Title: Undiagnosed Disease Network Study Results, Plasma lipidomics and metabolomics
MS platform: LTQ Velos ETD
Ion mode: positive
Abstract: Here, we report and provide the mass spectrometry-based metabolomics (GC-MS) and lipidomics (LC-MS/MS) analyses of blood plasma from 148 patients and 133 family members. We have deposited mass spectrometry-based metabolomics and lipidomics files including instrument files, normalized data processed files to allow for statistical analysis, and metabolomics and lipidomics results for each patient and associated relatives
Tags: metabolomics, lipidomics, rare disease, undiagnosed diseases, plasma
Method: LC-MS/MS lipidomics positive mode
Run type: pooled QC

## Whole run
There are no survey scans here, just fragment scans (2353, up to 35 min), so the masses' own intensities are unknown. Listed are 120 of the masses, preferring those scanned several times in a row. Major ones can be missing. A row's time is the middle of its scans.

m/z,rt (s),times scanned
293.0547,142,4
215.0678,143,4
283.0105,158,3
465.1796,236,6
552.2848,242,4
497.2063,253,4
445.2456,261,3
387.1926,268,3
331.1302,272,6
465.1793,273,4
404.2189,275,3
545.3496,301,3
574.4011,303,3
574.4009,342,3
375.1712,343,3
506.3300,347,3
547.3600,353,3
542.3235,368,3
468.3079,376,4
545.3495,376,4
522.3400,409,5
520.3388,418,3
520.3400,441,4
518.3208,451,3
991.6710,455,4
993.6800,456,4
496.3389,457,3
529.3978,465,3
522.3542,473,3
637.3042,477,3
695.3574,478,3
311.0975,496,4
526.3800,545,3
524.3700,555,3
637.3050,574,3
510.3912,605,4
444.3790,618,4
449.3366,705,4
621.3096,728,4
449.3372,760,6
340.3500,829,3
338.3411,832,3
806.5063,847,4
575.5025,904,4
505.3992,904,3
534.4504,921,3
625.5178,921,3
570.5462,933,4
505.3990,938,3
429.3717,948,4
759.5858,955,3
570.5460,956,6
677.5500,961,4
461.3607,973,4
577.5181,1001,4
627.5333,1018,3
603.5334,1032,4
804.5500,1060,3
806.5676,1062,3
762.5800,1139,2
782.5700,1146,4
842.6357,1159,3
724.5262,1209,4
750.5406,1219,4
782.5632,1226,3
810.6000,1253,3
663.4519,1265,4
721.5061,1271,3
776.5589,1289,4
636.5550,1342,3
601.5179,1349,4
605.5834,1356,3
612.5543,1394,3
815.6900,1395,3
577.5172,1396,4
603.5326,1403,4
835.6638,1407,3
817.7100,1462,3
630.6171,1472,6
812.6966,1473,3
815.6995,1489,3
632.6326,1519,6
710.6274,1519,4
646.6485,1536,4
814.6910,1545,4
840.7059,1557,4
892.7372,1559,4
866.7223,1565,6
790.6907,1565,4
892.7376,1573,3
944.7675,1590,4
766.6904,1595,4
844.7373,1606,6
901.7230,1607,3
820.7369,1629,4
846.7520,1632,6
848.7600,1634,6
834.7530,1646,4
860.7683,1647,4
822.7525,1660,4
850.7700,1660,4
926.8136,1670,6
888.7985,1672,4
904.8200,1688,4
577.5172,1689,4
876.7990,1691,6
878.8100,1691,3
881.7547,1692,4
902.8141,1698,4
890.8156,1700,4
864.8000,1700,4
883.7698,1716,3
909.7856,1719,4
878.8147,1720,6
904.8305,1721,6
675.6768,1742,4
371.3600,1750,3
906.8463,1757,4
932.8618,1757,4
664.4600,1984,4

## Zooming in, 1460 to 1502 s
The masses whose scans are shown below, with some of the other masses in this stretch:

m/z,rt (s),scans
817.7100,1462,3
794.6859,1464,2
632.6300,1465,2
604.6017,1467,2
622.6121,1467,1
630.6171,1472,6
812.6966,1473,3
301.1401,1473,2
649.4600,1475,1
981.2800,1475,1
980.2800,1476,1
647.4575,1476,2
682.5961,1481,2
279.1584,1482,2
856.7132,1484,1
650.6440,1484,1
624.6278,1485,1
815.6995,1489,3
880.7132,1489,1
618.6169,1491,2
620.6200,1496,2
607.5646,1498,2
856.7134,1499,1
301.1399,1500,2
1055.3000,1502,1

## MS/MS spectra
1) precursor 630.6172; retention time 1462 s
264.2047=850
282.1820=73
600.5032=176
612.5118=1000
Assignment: Ion formula C42H80NO2+; adduct and structure open. A better scan would help confirm this. Some main peaks are unassigned, so the spectrum may be mixed.

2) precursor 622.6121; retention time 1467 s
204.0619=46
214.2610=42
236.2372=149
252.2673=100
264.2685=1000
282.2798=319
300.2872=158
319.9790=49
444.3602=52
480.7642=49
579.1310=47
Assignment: Cer 18:1;O2/22:0, C40H79NO3, [M+H]+; ceramide by its class-specific fragments. Double-bond positions are not determined.
Peaks:
  282.2798 C18H36NO+
  264.2685 C18H34N+
  236.2372 C16H30N+

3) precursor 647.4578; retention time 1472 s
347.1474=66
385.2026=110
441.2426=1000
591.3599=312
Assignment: Ion formula C42H64O3P+; adduct and structure open. A better scan would help confirm this.

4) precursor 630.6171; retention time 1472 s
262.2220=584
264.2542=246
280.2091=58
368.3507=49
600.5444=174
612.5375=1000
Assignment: Likely inorganic or metal-containing ion. Confidence 0.80.

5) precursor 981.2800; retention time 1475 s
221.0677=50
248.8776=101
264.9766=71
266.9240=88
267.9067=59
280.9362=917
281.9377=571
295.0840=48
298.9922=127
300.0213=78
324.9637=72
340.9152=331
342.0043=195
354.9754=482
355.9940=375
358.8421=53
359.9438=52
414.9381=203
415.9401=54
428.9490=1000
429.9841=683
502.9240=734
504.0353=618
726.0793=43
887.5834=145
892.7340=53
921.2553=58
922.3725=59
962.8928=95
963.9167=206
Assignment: Ion C45H51NNaO22+, likely [M+Na]+ of C45H51NO22; structure open. What was isolated is the M+1 isotope of that ion. Confidence 0.78.

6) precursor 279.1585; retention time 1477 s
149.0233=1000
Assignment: Ion C16H23O4+, likely [M+H]+ of C16H22O4; structure open. Confidence 0.80.
Peaks:
  149.0233 C8H5O3+
Candidates for C16H22O4 [M+H]+, with the chance of each:
  Dibutyl phthalate, CCCCOC(=O)c1ccccc1C(=O)OCCCC (0.27)
  Octyl hydrogen phthalate, CCCCCCCCOC(=O)c1ccccc1C(=O)O (0.05)
  Diisobutyl phthalate, CC(C)COC(=O)c1ccccc1C(=O)OCC(C)C (0.05)
  not listed (0.63)

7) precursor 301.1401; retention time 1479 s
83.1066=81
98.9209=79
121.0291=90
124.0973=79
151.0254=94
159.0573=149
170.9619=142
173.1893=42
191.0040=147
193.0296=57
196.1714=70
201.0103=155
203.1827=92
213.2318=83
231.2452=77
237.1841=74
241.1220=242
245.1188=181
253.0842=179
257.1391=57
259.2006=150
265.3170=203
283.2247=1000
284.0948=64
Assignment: Ion formula probably C16H22NaO4+.

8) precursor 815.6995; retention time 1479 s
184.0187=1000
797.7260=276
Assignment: Ion formula probably C47H96N2O6P+.

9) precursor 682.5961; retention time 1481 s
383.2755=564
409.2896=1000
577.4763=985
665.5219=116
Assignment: Ion formula probably C41H80NO6+. Some main peaks are unassigned, so the spectrum may be mixed.

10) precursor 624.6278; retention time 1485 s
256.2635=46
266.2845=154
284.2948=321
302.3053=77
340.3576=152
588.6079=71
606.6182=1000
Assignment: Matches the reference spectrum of Cer 40:0;O2: C40H81NO3, ion [M+H]+. Sum composition; the individual chains are not resolved. Class: ceramide.
Peaks:
  606.6182 C40H80NO2+ loss of H2O
  588.6079 C40H78NO+ loss of 2 H2O
  340.3576 C22H46NO+
  302.3053 C18H40NO2+
  284.2948 C18H38NO+
  266.2845 C18H36N+
  256.2635 C16H34NO+

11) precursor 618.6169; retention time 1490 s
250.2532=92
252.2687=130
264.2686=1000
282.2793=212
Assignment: Fragments are those of a ceramide. Mass fits Cer 18:1;O2/23:0, C41H81NO3, as [M+H-H2O]+. Double-bond positions are not determined.
Peaks:
  282.2793 C18H36NO+
  264.2686 C18H34N+
  252.2687 C17H34N+
  250.2532 C17H32N+

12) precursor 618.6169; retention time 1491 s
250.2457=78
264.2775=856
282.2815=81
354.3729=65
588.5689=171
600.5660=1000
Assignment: Ion formula C41H80NO2+; adduct and structure open. A better scan would help confirm this. Some main peaks are unassigned, so the spectrum may be mixed.

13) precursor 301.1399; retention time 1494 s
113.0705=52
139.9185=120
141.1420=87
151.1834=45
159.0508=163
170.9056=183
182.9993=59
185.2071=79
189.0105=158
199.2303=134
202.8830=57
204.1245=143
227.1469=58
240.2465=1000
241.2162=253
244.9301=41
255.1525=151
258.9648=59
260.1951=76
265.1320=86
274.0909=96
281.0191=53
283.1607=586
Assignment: Ion formula probably C16H22NaO4+. A better scan would help confirm this.

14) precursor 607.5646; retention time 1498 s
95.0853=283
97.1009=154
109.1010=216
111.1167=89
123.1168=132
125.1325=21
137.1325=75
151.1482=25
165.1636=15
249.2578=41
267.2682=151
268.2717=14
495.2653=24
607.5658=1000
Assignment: Ion formula C39H75O4+; adduct and structure open. Confidence 1.00. Class: Glycerolipids.
Peaks:
  607.5658 precursor
  267.2682 C18H35O+
  249.2578 C18H33+
  165.1636 C12H21+
  151.1482 C11H19+
  137.1325 C10H17+
  125.1325 C9H17+
  123.1168 C9H15+
  111.1167 C8H15+
  109.1010 C8H13+
  97.1009 C7H13+
  95.0853 C7H11+

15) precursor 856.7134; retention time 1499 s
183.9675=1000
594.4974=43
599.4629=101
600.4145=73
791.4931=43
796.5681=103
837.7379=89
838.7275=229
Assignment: Ion formula probably C50H99NO7P+. A better scan would help confirm this. Some main peaks are unassigned, so the spectrum may be mixed.

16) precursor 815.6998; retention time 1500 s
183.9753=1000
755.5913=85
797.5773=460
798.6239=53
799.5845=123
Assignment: Ion formula C47H96N2O6P+; adduct and structure open. A better scan would help confirm this.

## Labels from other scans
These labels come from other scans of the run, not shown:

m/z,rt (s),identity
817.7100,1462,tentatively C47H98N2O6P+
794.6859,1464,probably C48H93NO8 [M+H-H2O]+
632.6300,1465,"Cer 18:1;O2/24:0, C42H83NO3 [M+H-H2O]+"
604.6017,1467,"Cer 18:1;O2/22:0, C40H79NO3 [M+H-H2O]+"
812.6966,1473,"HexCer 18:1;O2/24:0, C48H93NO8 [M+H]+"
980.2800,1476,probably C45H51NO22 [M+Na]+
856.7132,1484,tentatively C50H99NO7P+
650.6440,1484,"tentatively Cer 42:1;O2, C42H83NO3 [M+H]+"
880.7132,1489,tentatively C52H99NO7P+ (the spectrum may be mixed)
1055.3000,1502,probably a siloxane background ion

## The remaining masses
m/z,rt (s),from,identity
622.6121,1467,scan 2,"Cer 18:1;O2/22:0, C40H79NO3 [M+H]+"
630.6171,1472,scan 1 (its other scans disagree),probably C42H80NO2+ (the spectrum may be mixed)
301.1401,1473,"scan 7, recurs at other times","tentatively C16H22NaO4+ (perhaps background, or a peak's tail)"
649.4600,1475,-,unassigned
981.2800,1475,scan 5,perhaps an isotope peak of C45H51NNaO22+
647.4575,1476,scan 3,probably C42H64O3P+
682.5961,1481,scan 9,tentatively C41H80NO6+ (the spectrum may be mixed)
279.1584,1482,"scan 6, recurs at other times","probably C16H22O4 [M+H]+ (perhaps background, or a peak's tail)"
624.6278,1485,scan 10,"putatively Cer 40:0;O2, C40H81NO3 [M+H]+"
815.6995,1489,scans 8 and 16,tentatively C47H96N2O6P+
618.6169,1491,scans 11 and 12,"Cer 18:1;O2/23:0, C41H81NO3 [M+H-H2O]+"
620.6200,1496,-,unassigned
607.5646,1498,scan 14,C39H75O4+
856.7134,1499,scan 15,tentatively C50H99NO7P+ (the spectrum may be mixed)
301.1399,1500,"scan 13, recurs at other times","tentatively C16H22NaO4+ (perhaps background, or a peak's tail)"